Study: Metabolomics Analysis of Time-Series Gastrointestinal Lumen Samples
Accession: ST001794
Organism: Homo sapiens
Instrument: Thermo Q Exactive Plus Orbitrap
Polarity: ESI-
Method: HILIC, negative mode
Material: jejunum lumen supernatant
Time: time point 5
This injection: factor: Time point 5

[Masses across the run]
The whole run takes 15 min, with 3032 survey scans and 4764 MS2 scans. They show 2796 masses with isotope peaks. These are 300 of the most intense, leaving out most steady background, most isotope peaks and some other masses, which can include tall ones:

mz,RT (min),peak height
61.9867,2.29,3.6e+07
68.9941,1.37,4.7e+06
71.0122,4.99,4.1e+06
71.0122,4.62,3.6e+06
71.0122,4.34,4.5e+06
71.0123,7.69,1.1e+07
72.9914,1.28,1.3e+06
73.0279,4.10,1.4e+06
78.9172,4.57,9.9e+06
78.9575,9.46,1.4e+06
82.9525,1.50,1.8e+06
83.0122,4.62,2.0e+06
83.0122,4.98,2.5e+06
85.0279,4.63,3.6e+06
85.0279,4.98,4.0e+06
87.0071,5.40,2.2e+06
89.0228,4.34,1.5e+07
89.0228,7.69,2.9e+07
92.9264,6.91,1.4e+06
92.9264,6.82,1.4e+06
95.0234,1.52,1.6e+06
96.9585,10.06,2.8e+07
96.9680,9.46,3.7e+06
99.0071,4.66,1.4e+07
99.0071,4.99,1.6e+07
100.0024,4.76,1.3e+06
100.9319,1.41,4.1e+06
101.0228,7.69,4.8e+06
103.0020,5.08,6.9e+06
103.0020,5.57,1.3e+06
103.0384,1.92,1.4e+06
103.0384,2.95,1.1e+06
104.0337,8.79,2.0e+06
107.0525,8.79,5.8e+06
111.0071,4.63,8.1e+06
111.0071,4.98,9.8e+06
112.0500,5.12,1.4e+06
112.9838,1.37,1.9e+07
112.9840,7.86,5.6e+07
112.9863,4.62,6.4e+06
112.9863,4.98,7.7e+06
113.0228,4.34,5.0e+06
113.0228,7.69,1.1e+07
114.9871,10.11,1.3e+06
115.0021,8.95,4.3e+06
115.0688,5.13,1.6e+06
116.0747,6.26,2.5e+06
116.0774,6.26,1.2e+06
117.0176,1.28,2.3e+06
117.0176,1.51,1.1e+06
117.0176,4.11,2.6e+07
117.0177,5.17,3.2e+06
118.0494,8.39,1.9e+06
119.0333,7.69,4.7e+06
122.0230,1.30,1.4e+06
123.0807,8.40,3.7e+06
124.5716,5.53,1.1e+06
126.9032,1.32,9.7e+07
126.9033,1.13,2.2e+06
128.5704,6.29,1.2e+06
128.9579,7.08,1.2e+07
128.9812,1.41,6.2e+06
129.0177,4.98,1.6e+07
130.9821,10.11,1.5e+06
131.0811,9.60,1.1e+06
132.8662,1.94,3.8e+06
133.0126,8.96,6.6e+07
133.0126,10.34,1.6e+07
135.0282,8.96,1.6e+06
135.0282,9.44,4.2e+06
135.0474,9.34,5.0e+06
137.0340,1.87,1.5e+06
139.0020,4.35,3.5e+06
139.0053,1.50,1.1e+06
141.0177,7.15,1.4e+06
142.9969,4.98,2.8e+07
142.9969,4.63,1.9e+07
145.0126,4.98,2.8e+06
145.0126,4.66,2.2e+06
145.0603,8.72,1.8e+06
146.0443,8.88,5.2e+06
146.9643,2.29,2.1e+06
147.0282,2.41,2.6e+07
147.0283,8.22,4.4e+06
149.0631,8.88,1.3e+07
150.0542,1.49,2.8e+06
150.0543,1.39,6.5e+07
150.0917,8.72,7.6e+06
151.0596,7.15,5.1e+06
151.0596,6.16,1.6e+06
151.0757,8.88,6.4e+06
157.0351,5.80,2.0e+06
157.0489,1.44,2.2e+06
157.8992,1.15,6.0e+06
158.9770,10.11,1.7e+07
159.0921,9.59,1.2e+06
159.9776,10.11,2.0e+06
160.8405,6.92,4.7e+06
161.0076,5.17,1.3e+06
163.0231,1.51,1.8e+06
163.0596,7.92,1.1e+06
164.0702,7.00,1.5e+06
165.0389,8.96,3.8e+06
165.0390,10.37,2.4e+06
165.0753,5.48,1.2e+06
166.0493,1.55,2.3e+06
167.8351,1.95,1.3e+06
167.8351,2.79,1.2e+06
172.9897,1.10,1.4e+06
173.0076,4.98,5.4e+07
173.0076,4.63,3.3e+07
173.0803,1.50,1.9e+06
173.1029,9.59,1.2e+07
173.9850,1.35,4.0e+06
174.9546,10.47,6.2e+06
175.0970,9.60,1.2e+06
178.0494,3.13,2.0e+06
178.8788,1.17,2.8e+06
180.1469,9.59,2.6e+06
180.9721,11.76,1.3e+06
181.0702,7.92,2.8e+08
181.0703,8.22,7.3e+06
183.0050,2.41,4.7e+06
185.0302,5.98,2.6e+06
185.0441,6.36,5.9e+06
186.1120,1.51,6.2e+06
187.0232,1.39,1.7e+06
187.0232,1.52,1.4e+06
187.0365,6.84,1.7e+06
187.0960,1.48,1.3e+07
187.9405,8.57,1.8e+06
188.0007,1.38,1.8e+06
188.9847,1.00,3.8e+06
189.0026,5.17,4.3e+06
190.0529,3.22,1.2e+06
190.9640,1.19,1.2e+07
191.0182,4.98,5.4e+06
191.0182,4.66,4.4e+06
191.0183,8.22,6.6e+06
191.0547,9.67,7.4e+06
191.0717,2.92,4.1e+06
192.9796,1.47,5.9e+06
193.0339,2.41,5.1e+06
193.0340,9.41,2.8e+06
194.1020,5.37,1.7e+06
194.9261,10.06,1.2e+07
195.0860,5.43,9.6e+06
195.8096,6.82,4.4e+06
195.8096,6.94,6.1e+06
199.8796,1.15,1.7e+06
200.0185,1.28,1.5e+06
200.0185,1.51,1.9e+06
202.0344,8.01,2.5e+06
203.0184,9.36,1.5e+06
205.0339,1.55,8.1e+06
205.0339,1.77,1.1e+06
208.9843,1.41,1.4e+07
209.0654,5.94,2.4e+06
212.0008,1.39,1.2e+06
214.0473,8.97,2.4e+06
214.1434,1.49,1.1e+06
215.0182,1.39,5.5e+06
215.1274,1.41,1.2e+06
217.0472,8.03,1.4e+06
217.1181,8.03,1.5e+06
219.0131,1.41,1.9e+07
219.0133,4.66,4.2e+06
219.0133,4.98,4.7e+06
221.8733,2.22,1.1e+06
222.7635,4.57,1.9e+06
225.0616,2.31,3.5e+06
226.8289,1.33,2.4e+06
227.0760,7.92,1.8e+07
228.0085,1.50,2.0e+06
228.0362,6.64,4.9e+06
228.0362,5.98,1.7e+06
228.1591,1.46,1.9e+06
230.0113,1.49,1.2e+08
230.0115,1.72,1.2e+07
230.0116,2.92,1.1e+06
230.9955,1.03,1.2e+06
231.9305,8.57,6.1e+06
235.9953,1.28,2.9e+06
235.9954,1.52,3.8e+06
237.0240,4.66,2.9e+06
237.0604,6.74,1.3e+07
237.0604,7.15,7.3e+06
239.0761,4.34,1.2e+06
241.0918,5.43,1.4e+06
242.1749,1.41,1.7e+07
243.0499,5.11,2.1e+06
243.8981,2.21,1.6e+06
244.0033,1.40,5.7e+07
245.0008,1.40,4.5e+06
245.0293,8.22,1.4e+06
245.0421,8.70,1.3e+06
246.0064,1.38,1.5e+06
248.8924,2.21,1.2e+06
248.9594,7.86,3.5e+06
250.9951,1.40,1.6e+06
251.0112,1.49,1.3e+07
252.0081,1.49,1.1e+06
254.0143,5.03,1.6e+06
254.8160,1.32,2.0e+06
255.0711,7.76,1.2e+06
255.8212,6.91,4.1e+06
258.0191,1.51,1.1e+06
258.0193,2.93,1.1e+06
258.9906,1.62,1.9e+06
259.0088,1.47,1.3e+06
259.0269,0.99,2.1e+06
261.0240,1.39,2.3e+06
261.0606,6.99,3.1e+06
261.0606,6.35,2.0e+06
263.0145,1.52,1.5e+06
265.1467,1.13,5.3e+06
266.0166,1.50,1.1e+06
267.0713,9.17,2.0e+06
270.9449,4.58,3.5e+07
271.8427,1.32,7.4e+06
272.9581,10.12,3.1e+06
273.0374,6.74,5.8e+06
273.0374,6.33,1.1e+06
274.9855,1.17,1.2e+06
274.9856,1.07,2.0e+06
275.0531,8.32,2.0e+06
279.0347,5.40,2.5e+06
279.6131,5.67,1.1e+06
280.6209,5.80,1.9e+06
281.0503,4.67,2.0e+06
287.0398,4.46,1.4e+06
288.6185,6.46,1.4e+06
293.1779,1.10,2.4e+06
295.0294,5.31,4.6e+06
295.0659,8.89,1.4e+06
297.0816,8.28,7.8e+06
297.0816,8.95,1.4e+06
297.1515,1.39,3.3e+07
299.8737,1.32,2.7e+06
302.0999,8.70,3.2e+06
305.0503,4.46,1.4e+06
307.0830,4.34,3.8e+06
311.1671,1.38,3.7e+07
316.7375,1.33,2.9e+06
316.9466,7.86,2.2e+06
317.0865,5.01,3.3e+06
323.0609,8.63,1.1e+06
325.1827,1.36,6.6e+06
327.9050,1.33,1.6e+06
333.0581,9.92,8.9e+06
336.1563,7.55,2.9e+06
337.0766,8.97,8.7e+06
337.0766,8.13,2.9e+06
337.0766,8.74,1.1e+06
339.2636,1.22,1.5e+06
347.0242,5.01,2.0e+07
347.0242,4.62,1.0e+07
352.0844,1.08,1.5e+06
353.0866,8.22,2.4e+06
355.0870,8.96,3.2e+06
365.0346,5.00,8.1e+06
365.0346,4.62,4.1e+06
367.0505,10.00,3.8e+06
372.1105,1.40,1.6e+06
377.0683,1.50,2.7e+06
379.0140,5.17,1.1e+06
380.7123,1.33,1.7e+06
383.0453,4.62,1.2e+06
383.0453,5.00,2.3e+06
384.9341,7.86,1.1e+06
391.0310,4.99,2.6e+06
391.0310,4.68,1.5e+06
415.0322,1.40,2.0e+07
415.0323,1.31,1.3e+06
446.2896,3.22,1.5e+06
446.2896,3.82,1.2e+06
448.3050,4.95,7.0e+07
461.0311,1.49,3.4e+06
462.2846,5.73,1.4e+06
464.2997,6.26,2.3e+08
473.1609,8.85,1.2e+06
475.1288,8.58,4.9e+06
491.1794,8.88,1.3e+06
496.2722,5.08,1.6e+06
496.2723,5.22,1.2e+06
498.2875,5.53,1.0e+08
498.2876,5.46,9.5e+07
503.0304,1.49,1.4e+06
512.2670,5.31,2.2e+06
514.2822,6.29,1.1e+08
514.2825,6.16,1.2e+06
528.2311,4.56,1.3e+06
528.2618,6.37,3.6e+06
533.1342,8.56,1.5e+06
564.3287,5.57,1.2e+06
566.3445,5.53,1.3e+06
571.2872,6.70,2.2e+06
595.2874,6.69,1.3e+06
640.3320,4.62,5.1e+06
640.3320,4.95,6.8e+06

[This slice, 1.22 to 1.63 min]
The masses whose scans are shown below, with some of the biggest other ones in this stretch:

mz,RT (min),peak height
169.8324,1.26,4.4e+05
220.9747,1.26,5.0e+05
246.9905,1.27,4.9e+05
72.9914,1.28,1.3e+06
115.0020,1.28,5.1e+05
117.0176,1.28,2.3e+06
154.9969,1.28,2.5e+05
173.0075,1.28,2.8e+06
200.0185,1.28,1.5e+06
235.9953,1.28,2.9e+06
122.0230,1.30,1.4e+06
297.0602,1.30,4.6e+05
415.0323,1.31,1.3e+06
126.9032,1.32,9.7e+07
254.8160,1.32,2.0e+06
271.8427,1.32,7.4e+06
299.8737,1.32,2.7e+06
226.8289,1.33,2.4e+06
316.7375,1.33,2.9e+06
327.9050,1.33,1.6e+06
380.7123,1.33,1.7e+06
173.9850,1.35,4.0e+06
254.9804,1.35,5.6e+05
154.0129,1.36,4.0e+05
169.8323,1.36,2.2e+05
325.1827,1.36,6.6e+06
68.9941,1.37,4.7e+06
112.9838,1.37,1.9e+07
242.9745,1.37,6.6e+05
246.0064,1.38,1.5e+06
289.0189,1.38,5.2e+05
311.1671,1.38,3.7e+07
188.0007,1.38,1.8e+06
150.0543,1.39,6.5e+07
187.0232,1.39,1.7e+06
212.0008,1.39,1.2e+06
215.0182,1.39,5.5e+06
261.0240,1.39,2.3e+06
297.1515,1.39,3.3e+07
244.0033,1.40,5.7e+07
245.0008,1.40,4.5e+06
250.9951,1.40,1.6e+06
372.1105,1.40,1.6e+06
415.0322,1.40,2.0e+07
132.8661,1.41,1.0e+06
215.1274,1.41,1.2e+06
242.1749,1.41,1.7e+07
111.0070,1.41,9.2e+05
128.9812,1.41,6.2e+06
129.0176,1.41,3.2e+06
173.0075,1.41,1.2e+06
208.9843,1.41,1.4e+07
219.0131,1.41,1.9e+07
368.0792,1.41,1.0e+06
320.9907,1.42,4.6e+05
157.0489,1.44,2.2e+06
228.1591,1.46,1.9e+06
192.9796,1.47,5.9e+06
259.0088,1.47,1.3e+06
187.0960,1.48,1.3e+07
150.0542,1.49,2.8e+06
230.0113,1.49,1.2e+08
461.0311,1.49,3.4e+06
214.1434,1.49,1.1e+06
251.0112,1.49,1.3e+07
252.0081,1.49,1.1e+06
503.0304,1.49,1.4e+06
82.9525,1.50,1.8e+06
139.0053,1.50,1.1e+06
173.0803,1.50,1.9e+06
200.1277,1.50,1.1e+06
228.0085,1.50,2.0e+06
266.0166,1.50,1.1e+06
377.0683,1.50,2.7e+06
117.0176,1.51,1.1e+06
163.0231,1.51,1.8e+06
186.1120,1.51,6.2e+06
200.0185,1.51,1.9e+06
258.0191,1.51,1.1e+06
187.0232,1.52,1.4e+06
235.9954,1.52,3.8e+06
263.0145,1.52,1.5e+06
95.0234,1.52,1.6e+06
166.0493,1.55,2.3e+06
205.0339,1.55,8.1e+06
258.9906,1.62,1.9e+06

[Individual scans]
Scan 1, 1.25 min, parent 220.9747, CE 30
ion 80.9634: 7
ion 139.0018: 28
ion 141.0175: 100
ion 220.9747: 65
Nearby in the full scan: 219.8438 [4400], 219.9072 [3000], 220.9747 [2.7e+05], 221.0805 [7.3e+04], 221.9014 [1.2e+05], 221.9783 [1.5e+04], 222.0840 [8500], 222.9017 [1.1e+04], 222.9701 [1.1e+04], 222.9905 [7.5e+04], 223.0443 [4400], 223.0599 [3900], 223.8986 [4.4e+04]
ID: C6H5O7S-; most likely C6H6O7S as [M-H]-. No structure assigned. (p = 0.97). Class: Organic sulfuric acids and derivatives.
Fragment ions: 80.9634 = HO3S-; 141.0175 = C6H5O4- loss of SO3; 220.9747 = C6H5O7S- precursor
Chance of each structure for C6H6O7S [M-H]-: O=S(=O)(O)Oc1cc(O)c(O)c(O)c1 (in silico): 6%; O=S(=O)(O)Oc1ccc(O)c(O)c1O (in silico): 6%; other: 88%

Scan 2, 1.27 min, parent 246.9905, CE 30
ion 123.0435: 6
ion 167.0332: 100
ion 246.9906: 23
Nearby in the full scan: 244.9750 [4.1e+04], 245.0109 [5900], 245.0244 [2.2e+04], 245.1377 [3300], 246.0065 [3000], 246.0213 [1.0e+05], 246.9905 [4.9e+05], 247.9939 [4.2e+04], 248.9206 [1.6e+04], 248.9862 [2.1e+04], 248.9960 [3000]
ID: C8H7O7S-; most likely C8H8O7S as [M-H]-. No structure assigned. (p = 0.99).
Fragment ions: 123.0435 = C7H7O2-; 167.0332 = C8H7O4- loss of SO3; 246.9906 = C8H7O7S- precursor
Chance of each structure for C8H8O7S [M-H]-: 2-[4-hydroxy-3-(sulfooxy)phenyl]acetic acid, O=C(O)Cc1ccc(O)c(OS(=O)(=O)O)c1: 12%; vanillic acid sulfateacid lactone, COc1cc(C(=O)O)ccc1OS(=O)(=O)O: 7%; 4-methoxy-3-(sulfooxy)benzoic acid, COc1ccc(C(=O)O)cc1OS(=O)(=O)O: 5%; other: 76%

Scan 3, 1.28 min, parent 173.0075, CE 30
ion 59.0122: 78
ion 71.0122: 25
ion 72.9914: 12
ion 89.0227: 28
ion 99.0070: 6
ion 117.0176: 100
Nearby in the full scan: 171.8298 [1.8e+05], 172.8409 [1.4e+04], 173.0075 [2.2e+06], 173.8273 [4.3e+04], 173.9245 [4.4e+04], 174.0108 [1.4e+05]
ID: C6H5O6-; most likely C6H6O6 as [M-H]-. No structure assigned. This scan alone may not settle the call. (p = 0.85).
Fragment ions: 59.0122 = C2H3O2-; 71.0122 = C3H3O2-; 72.9914 = C2HO3-; 89.0227 = C3H5O3- loss of C3O3; 99.0070 = C4H3O3- loss of C2H2O3; 117.0176 = C4H5O4- loss of C2O2

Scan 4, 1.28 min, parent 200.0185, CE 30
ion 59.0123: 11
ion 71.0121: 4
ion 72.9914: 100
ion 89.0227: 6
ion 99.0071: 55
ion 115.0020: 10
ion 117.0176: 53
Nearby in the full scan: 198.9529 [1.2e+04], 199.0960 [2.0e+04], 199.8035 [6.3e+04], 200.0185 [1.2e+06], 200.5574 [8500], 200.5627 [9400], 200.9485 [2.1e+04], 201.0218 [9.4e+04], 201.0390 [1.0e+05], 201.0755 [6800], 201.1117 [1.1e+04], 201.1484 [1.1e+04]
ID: Ion C7H6NO6-; neutral C7H7NO6, RDBE 5; structure open.
Fragment ions: 59.0123 = C2H3O2-; 71.0121 = C3H3O2-; 72.9914 = C2HO3-; 99.0071 = C4H3O3-; 115.0020 = C4H3O4- loss of C3H3NO2; 117.0176 = C4H5O4- loss of C3HNO2

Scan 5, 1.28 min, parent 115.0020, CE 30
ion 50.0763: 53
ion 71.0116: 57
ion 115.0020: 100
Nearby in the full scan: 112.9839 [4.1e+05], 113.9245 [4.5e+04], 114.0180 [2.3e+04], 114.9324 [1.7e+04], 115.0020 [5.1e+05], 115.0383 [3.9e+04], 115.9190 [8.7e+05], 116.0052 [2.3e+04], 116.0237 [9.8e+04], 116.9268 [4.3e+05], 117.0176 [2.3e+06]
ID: Ion formula probably C4H3O4-. This ion alone may not settle the call. (p = 0.88).
Fragment ions: 71.0116 = C3H3O2- loss of CO2; 115.0020 = C4H3O4- precursor

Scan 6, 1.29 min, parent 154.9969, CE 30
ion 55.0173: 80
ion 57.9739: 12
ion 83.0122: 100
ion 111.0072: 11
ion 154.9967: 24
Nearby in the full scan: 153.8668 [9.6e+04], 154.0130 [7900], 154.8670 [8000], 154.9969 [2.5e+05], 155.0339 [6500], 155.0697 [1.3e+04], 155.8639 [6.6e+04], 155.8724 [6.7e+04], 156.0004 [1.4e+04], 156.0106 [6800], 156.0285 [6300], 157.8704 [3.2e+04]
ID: C6H3O5-; most likely C6H4O5 as [M-H]-. No structure assigned. (p = 0.81).
Fragment ions: 55.0173 = C3H3O- loss of C3O4; 83.0122 = C4H3O2- loss of C2O3; 111.0072 = C5H3O3- loss of CO2; 154.9967 = C6H3O5- precursor

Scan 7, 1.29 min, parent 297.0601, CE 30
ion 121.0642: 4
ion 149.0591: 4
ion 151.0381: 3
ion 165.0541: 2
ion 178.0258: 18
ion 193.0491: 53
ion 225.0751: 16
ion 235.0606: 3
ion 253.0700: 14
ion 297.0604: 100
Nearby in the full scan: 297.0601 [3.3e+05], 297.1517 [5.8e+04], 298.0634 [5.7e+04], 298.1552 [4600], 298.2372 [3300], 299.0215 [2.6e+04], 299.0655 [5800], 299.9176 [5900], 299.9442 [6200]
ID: The ion is C13H13O8-. (p = 0.98).
Fragment ions: 121.0642 = C8H9O-; 149.0591 = C9H9O2-; 151.0381 = C8H7O3-; 165.0541 = C9H9O3-; 193.0491 = C10H9O4-; 225.0751 = C11H13O5- loss of C2O3; 235.0606 = C12H11O5- loss of CH2O3; 253.0700 = C12H13O6- loss of CO2; 297.0604 = C13H13O8- precursor

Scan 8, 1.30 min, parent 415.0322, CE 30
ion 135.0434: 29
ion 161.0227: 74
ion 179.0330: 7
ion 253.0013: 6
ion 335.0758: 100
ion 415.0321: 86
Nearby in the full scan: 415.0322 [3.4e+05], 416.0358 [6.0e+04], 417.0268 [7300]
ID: Ion formula probably C16H15O11S-. (p = 0.58).
Fragment ions: 135.0434 = C8H7O2-; 161.0227 = C9H5O3-; 179.0330 = C9H7O4-; 253.0013 = C7H9O8S-; 335.0758 = C16H15O8- loss of SO3; 415.0321 = C16H15O11S- precursor
Chance of each structure for C16H16O11S [M-H]-: O=C(C=Cc1ccc(O)c(O)c1)OC1CC(C(=O)O)=CC(O)C1OS(=O)(=O)O: 27%; other: 73%

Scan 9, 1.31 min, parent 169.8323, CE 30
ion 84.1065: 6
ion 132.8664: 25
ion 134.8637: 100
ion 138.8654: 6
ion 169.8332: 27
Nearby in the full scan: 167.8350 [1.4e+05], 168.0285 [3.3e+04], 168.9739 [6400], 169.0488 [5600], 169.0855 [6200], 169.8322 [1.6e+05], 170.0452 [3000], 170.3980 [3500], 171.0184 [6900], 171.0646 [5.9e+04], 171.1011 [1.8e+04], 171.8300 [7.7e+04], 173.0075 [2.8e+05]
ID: Reads as inorganic or metal-containing ion. (p = 0.65)

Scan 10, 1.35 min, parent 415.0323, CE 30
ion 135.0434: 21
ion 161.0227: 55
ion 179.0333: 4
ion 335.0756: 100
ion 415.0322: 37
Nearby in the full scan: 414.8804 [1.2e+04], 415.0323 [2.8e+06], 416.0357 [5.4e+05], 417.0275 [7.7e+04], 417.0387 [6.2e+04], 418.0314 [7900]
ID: Ion formula probably C16H15O11S-. (p = 0.58).
Fragment ions: 135.0434 = C8H7O2-; 161.0227 = C9H5O3-; 179.0333 = C9H7O4-; 335.0756 = C16H15O8- loss of SO3; 415.0322 = C16H15O11S- precursor
Chance of each structure for C16H16O11S [M-H]-: O=C(C=Cc1ccc(O)c(O)c1)OC1CC(C(=O)O)=CC(O)C1OS(=O)(=O)O: 27%; other: 73%

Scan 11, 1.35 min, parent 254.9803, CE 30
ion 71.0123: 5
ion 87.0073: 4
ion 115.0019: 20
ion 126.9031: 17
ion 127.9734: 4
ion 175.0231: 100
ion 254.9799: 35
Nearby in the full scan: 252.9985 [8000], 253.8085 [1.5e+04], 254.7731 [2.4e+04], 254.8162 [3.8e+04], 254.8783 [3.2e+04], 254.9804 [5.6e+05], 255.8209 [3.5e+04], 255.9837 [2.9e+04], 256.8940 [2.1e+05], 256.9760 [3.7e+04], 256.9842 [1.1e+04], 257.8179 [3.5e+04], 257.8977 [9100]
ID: C6H7O9S-; most likely C6H8O9S as [M-H]-. No structure assigned. (p = 0.98).
Fragment ions: 71.0123 = C3H3O2-; 87.0073 = C3H3O3-; 115.0019 = C4H3O4-; 175.0231 = C6H7O6- loss of SO3; 254.9799 = C6H7O9S- precursor
Chance of each structure for C6H8O9S [M-H]-: ascorbic acid 2-sulfate, O=C1OC(C(O)CO)C(O)=C1OS(=O)(=O)O: 23%; Ascorbic acid 3-sulfate, O=C1OC(C(O)CO)C(OS(=O)(=O)O)=C1O: 8%; other: 69%

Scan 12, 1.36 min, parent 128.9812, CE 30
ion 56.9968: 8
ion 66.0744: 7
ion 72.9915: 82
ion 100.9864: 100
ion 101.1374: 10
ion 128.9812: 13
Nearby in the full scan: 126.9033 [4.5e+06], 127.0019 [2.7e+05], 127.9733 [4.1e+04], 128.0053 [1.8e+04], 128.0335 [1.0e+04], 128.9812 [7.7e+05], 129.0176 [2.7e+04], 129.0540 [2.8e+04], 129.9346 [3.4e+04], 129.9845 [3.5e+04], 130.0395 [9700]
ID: C4HO5-; most likely C4H2O5 as [M-H]-. No structure assigned. (p = 0.76).
Fragment ions: 56.9968 = C2HO2- loss of C2O3; 72.9915 = C2HO3- loss of C2O2; 100.9864 = C3HO4- loss of CO; 128.9812 = C4HO5- precursor

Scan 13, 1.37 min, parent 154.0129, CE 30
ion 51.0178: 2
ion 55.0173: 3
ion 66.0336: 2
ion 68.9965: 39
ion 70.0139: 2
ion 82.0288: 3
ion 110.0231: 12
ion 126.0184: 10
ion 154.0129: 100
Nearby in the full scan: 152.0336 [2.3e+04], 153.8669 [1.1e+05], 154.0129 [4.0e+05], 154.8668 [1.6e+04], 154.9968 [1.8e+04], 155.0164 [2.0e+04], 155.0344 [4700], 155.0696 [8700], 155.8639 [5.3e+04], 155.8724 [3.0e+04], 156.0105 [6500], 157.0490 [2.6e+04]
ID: Ion formula probably C6H4NO4-. (p = 0.58).
Fragment ions: 55.0173 = C3H3O- loss of C3HNO3; 66.0336 = C4H4N- loss of C2O4; 68.9965 = C3HO2- loss of C3H3NO2; 82.0288 = C4H4NO- loss of C2O3; 110.0231 = C5H4NO2- loss of CO2; 126.0184 = C5H4NO3- loss of CO; 154.0129 = C6H4NO4- precursor
Chance of each structure for C6H5NO4 [M-H]-: 4-formyl-2-methyl-1,3-oxazole-5-carboxylic acid, Cc1nc(C=O)c(C(=O)O)o1: 11%; 4-formyl-3-methyl-1,2-oxazole-5-carboxylic acid, Cc1noc(C(=O)O)c1C=O: 4%; 5-formyl-3-methyl-1,2-oxazole-4-carboxylic acid, Cc1noc(C=O)c1C(=O)O: 4%; other: 81%

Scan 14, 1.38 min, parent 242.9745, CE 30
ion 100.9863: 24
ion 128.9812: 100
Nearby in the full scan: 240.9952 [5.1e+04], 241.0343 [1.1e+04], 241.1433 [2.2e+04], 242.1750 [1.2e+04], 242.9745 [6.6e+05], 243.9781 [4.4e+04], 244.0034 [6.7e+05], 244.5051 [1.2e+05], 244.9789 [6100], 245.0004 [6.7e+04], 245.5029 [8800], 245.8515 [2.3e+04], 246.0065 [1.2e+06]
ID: Reads as inorganic or metal-containing ion. (p = 0.80)

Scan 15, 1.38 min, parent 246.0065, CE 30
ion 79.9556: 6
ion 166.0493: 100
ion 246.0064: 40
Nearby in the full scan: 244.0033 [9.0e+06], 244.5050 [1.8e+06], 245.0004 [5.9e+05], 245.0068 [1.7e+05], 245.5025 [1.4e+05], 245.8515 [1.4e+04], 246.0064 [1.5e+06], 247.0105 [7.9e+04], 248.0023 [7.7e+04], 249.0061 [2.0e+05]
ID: C8H8NO6S-; most likely C8H9NO6S as [M-H]-. No structure assigned. (p = 1.00). Class: Organic sulfuric acids and derivatives.
Fragment ions: 166.0493 = C8H8NO3- loss of SO3; 246.0064 = C8H8NO6S- precursor

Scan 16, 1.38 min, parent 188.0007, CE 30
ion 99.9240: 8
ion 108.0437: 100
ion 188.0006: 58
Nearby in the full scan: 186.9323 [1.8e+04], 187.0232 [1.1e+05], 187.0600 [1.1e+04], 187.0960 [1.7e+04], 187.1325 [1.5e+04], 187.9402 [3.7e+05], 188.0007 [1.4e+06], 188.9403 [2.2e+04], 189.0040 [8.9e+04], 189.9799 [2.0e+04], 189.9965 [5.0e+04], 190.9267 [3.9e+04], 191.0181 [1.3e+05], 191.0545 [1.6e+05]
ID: C6H6NO4S-; most likely C6H7NO4S as [M-H]-. No structure assigned. (p = 1.00).
Fragment ions: 108.0437 = C6H6NO- loss of SO3; 188.0006 = C6H6NO4S- precursor
Chance of each structure for C6H7NO4S [M-H]-: (3-aminophenyl) hydrogen sulfate, Nc1cccc(OS(=O)(=O)O)c1: 6%; Cc1ccc(OS(=O)(=O)O)cn1 (in silico): 4%; 4-aminophenyl hydrogen sulfate, Nc1ccc(OS(=O)(=O)O)cc1: 4%; other: 86%

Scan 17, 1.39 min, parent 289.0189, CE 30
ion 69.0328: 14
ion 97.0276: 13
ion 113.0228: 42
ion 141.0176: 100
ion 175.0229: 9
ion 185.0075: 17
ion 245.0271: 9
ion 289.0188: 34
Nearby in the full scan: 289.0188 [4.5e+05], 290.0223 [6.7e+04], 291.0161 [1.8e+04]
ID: Tentatively Ascorbic acid, O=C1OC(C(O)CO)C(O)=C1O (C6H8O6, [M+CF3COO]-). This ion alone may not settle the call. (p = 0.50).
Fragment ions: 69.0328 = C4H5O-; 245.0271 = C7H8F3O6- loss of CO2

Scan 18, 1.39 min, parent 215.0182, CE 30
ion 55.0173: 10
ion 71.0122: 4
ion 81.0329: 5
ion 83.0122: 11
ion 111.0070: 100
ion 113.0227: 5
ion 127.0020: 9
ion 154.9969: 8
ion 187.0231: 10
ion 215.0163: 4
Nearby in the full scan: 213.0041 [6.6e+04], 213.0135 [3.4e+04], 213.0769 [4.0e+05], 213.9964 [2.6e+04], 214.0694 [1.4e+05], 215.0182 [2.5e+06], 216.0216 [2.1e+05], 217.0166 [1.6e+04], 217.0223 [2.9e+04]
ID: The ion is C8H7O7-. (p = 0.94).
Fragment ions: 55.0173 = C3H3O-; 71.0122 = C3H3O2-; 81.0329 = C5H5O-; 83.0122 = C4H3O2-; 111.0070 = C5H3O3-; 113.0227 = C5H5O3-; 127.0020 = C5H3O4- loss of C3H4O3; 187.0231 = C7H7O6- loss of CO; 215.0163 = C8H7O7- precursor

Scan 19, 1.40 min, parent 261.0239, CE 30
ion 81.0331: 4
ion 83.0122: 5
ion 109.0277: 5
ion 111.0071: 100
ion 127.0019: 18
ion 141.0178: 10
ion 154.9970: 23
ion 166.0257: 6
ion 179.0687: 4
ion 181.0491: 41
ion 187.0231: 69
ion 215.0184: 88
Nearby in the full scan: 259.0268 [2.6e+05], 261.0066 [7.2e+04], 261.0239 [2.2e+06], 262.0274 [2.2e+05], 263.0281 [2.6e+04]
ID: Comes out with scan 18, and together they fit one molecule, C8H8O7, as [M-H]- there and [M+HCOO]- here. The ion is then C9H9O9-.
Fragment ions: 81.0331 = C5H5O-; 83.0122 = C4H3O2-; 109.0277 = C6H5O2-; 111.0071 = C5H3O3-; 127.0019 = C5H3O4-; 141.0178 = C6H5O4-; 187.0231 = C7H7O6- loss of C2H2O3; 215.0184 = C8H7O7- loss of CH2O2

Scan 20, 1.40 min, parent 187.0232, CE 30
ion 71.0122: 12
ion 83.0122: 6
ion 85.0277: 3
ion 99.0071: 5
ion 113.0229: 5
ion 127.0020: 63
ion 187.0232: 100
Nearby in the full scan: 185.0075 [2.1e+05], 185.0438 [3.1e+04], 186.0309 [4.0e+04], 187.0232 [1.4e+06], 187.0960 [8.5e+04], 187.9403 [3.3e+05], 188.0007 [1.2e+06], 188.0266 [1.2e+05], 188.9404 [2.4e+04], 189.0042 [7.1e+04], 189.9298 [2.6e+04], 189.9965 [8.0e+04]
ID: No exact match. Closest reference: Ascorbic acid, O=C1OC(C(O)CO)C(O)=C1O ([M-H]- 175.0248), shifted by +12.0000 (+C). That gives C7H8O6 ([M-H]-). The link is tentative.
Fragment ions: 71.0122 = C3H3O2-; 83.0122 = C4H3O2-; 85.0277 = C4H5O2-; 99.0071 = C4H3O3- loss of C3H4O3; 113.0229 = C5H5O3- loss of C2H2O3; 127.0020 = C5H3O4- loss of C2H4O2; 187.0232 = C7H7O6- precursor

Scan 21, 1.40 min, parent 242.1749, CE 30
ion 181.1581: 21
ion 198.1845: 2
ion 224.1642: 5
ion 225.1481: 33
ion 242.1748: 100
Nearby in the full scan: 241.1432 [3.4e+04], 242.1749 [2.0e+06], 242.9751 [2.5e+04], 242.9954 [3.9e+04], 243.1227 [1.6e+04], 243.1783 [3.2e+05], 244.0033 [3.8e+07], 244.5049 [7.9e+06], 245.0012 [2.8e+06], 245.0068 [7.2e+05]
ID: C13H24NO3-; most likely C13H25NO3 as [M-H]-. No structure assigned. (p = 1.00). Class: Fatty Acyls.
Fragment ions: 181.1581 = C12H21O- loss of CH3NO2; 198.1845 = C12H24NO- loss of CO2; 224.1642 = C13H22NO2- loss of H2O; 225.1481 = C13H21O3- loss of NH3; 242.1748 = C13H24NO3- precursor
Chance of each structure for C13H25NO3 [M-H]-: 13-amino-13-oxotridecanoic acid, NC(=O)CCCCCCCCCCCC(=O)O (in silico): 17%; other: 83%

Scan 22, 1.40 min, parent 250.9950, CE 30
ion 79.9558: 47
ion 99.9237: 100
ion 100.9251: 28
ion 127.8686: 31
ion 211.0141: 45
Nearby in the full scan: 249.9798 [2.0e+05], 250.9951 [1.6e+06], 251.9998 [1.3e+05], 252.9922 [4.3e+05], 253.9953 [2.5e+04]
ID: Elutes with scan 18, and the two masses fit one molecule, C8H8O7, as [M-H]- there and [M+Cl]- here. Without that clue: Reads as inorganic or metal-containing ion. (p = 0.65)

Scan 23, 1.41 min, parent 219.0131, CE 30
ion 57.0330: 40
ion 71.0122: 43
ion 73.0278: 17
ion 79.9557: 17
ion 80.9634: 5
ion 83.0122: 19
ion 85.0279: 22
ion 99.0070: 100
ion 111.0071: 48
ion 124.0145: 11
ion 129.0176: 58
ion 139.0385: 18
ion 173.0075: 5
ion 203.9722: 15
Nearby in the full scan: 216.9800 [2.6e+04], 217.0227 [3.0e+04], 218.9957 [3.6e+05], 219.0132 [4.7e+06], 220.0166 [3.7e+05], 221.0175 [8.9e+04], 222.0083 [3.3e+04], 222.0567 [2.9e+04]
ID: The ion is C7H7O8-. (p = 0.99).
Fragment ions: 57.0330 = C3H5O-; 71.0122 = C3H3O2-; 73.0278 = C3H5O2-; 83.0122 = C4H3O2-; 85.0279 = C4H5O2-; 99.0070 = C4H3O3-; 111.0071 = C5H3O3-; 129.0176 = C5H5O4- loss of C2H2O4; 173.0075 = C6H5O6- loss of CH2O2

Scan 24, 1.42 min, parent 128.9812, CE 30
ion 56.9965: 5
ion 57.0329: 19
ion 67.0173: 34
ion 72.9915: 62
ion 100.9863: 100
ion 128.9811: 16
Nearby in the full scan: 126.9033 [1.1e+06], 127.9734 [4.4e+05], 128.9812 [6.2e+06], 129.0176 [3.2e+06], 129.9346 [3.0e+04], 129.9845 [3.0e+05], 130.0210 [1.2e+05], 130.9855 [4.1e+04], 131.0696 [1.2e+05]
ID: C4HO5-; most likely C4H2O5 as [M-H]-. No structure assigned. (p = 0.75).
Fragment ions: 56.9965 = C2HO2- loss of C2O3; 72.9915 = C2HO3- loss of C2O2; 100.9863 = C3HO4- loss of CO; 128.9811 = C4HO5- precursor

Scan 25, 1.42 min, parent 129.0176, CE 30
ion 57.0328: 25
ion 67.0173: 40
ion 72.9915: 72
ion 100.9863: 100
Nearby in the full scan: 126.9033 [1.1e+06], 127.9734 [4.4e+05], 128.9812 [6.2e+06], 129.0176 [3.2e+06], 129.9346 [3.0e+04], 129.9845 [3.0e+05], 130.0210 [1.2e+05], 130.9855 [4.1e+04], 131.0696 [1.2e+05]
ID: Ion formula probably C5H5O4-. (p = 0.72) The spectrum may be mixed.
Fragment ions: 57.0328 = C3H5O- loss of C2O3; 67.0173 = C4H3O- loss of CH2O3; 72.9915 = C2HO3- loss of C3H4O; 100.9863 = C3HO4- loss of C2H4

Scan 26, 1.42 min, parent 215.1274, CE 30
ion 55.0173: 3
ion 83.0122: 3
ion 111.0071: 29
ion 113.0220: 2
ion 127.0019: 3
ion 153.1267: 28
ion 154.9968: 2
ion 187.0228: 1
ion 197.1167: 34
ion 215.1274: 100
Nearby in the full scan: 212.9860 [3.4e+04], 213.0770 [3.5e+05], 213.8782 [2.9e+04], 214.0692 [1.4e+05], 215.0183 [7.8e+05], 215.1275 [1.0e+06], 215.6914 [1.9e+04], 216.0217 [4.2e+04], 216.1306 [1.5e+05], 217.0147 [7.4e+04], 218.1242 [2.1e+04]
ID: C11H19O4-; most likely C11H20O4 as [M-H]-. No structure assigned. (p = 0.98). Class: Fatty Acyls.
Fragment ions: 55.0173 = C3H3O-; 83.0122 = C4H3O2-; 111.0071 = C5H3O3-; 113.0220 = C5H5O3-; 153.1267 = C10H17O- loss of CH2O3; 197.1167 = C11H17O3- loss of H2O; 215.1274 = C11H19O4- precursor

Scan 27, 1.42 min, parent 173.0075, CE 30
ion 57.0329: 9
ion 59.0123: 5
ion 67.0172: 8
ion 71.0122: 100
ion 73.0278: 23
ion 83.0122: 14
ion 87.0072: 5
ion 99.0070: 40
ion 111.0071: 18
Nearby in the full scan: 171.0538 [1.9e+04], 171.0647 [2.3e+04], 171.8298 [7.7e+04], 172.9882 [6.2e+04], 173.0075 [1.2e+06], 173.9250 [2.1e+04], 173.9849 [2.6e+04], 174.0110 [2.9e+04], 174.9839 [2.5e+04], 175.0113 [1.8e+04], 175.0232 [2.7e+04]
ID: C6H5O6-; most likely C6H6O6 as [M-H]-. No structure assigned. (p = 0.91).
Fragment ions: 57.0329 = C3H5O-; 59.0123 = C2H3O2-; 67.0172 = C4H3O-; 71.0122 = C3H3O2-; 73.0278 = C3H5O2- loss of C3O4; 83.0122 = C4H3O2- loss of C2H2O4; 87.0072 = C3H3O3- loss of C3H2O3; 99.0070 = C4H3O3- loss of C2H2O3; 111.0071 = C5H3O3- loss of CH2O3

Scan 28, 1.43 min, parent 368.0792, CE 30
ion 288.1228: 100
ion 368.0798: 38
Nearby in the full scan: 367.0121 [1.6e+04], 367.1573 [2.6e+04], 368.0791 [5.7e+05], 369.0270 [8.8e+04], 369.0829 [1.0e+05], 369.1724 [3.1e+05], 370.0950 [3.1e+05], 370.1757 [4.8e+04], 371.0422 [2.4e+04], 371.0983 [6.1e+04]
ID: Probably not a sample metabolite as such: copper adduct ion, CuC16H21N2O4-. (p = 0.55)

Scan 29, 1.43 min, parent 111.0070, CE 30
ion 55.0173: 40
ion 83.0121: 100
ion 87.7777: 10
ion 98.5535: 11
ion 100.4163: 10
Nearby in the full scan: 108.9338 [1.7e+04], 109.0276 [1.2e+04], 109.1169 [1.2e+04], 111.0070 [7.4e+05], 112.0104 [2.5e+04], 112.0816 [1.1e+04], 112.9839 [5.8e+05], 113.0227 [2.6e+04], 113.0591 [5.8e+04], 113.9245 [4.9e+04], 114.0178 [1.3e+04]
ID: C5H3O3-; most likely C5H4O3 as [M-H]-. No structure assigned. (p = 0.87).
Fragment ions: 55.0173 = C3H3O- loss of C2O2; 83.0121 = C4H3O2- loss of CO
Chance of each structure for C5H4O3 [M-H]-: 3-hydroxy-2H-pyran-2-one, O=c1occcc1O: 6%; 3-Hydroxy-4H-pyran-4-one, O=c1ccocc1O: 6%; 4-hydroxyfuran-3-carbaldehyde, O=Cc1cocc1O: 6%; 5-hydroxyfuran-2-carbaldehyde, O=Cc1ccc(O)o1: 4%; 5-oxo-2H-furan-3-carbaldehyde, O=CC1=CC(=O)OC1: 3%; other: 75%

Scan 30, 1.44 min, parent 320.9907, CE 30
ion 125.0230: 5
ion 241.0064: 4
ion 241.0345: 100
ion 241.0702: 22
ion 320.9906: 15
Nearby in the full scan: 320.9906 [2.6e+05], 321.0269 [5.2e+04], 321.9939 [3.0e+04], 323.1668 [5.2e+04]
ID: C10H9O10S-; most likely C10H10O10S as [M-H]-. No structure assigned. (p = 0.96).
Fragment ions: 125.0230 = C6H5O3-; 241.0345 = C10H9O7- loss of SO3; 320.9906 = C10H9O10S- precursor

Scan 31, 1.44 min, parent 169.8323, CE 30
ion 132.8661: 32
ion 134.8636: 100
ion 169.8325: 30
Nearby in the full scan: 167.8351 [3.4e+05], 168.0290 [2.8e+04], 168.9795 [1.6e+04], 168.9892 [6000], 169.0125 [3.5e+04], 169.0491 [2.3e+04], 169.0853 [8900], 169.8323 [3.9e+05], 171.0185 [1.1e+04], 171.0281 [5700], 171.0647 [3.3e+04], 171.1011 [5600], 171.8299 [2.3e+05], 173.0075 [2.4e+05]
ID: Reads as inorganic or metal-containing ion. This scan alone may not settle the call. (p = 0.78)

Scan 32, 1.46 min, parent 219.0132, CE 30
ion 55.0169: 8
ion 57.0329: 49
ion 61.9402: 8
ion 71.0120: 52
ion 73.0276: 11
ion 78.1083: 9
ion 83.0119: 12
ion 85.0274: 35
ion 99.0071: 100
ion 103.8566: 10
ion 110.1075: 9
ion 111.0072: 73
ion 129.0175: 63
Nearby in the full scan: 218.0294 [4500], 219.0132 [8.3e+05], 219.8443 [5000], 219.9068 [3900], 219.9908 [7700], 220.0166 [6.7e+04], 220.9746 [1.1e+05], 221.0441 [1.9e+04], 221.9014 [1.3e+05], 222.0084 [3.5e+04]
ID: The ion is C7H7O8-. (p = 0.99).
Fragment ions: 55.0169 = C3H3O-; 57.0329 = C3H5O-; 71.0120 = C3H3O2-; 73.0276 = C3H5O2-; 83.0119 = C4H3O2-; 85.0274 = C4H5O2-; 99.0071 = C4H3O3-; 111.0072 = C5H3O3-; 129.0175 = C5H5O4- loss of C2H2O4

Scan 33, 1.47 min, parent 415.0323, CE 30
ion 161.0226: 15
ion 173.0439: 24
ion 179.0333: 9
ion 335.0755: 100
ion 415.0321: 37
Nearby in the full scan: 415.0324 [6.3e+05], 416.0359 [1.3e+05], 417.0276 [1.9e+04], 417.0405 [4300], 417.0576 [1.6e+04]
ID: Ion formula probably C16H15O11S-. (p = 0.58).
Fragment ions: 161.0226 = C9H5O3-; 173.0439 = C7H9O5-; 179.0333 = C9H7O4-; 335.0755 = C16H15O8- loss of SO3; 415.0321 = C16H15O11S- precursor
Chance of each structure for C16H16O11S [M-H]-: O=C(C=Cc1ccc(O)c(O)c1)OC1CC(C(=O)O)=CC(O)C1OS(=O)(=O)O: 27%; other: 73%

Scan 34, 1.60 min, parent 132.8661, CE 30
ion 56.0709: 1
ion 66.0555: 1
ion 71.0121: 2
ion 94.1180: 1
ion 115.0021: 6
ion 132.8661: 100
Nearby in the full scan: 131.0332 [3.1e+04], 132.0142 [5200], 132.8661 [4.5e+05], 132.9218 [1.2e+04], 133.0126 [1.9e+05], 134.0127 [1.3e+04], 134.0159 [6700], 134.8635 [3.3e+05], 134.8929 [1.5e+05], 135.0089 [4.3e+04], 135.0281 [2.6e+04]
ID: No annotation.

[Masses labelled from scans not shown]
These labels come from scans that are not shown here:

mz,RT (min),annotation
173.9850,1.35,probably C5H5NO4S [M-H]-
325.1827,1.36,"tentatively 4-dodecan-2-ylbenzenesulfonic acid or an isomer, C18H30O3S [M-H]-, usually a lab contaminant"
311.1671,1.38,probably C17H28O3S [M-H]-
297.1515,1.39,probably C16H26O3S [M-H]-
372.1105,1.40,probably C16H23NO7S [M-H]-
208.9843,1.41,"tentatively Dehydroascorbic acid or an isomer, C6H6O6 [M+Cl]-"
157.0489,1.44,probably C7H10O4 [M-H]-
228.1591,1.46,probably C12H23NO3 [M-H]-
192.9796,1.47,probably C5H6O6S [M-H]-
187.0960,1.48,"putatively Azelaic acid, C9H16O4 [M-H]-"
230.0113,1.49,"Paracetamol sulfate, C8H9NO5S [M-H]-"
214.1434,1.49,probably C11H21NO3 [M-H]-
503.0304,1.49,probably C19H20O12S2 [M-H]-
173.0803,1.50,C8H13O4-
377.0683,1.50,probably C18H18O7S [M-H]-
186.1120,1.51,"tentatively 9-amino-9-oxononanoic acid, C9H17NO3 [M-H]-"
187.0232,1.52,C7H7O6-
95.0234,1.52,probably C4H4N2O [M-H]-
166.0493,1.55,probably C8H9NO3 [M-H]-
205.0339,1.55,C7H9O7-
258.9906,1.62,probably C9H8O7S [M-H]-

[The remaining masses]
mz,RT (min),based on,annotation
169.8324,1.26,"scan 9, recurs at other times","probably an inorganic or metal-containing ion (perhaps background, or a peak's tail)"
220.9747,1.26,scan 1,probably C6H6O7S [M-H]-
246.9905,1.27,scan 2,probably C8H8O7S [M-H]-
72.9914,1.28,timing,probably an in-source fragment of the molecule that gives 200.0185 (C7H6NO6-)
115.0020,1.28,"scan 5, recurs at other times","tentatively C4H3O4- (perhaps background, or a peak's tail)"
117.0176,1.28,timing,probably an in-source fragment of the molecule that gives 200.0185 (C7H6NO6-)
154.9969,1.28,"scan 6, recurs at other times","probably C6H4O5 [M-H]- (perhaps background, or a peak's tail)"
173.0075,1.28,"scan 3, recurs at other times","probably C6H6O6 [M-H]- (perhaps background, or a peak's tail)"
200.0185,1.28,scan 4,C7H6NO6-
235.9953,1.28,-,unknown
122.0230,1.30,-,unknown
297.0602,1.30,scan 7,C13H13O8-
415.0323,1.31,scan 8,tentatively C16H15O11S-
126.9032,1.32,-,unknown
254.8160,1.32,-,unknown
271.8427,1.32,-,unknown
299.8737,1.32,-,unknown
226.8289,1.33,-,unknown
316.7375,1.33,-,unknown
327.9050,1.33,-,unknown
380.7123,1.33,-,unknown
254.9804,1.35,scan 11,probably C6H8O9S [M-H]-
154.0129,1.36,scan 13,tentatively C6H4NO4-
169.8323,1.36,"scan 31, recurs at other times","probably an inorganic or metal-containing ion (perhaps background, or a peak's tail)"
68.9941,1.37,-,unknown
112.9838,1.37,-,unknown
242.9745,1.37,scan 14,probably an inorganic or metal-containing ion
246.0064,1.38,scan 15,probably C8H9NO6S [M-H]-
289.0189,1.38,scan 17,"tentatively Ascorbic acid, C6H8O6 [M+CF3COO]-"
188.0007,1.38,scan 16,probably C6H7NO4S [M-H]-
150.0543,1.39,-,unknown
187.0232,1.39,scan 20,probably C7H8O6 [M-H]-
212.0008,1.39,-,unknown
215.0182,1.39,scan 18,"C8H7O7-, which with 261.0240 and 250.9951 fits [M-H]- of C8H8O7"
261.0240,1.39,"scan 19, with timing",probably [M+HCOO]- of the molecule that gives 215.0182 (C8H8O7)
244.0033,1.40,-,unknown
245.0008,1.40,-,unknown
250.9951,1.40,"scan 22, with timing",probably [M+Cl]- of the molecule that gives 215.0182 (C8H8O7)
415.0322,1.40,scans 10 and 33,tentatively C16H15O11S-
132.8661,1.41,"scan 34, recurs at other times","unknown (perhaps background, or a peak's tail)"
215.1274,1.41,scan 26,probably C11H20O4 [M-H]-
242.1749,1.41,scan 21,probably C13H25NO3 [M-H]-
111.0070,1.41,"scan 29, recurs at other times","probably C5H4O3 [M-H]- (perhaps background, or a peak's tail)"
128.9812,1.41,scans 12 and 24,probably C4H2O5 [M-H]-
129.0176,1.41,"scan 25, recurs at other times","tentatively C5H5O4- (the spectrum may be mixed) (perhaps background, or a peak's tail)"
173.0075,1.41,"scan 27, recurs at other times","probably C6H6O6 [M-H]- (perhaps background, or a peak's tail)"
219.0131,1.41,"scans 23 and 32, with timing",probably [M+HCOO]- of the molecule that gives 208.9843 (tentatively Dehydroascorbic acid or an isomer)
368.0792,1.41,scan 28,probably a copper adduct ion
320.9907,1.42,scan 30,probably C10H10O10S [M-H]-
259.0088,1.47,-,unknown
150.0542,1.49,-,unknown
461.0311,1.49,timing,probably [2M-H]- of the molecule that gives 230.0113 (Paracetamol sulfate)
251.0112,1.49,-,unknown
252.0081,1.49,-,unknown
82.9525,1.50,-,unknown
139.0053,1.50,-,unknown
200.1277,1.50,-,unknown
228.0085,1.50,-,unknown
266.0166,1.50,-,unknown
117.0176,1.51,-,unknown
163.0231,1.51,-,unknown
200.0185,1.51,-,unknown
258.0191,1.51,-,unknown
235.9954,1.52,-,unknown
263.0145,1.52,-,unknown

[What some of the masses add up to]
- At 1.39 min, 3 masses probably come from one molecule, C8H8O7: 215.0182 [M-H]-, 261.0240 [M+HCOO]- and 250.9951 [M+Cl]-.
- At 1.41 min, 2 masses probably come from one molecule, tentatively Dehydroascorbic acid or an isomer (C6H6O6): 208.9843 [M+Cl]- and 219.0131 [M+HCOO]-.
- At 1.49 min, 2 masses probably come from one molecule, Paracetamol sulfate (C8H9NO5S): 230.0113 [M-H]- and 461.0311 [2M-H]-.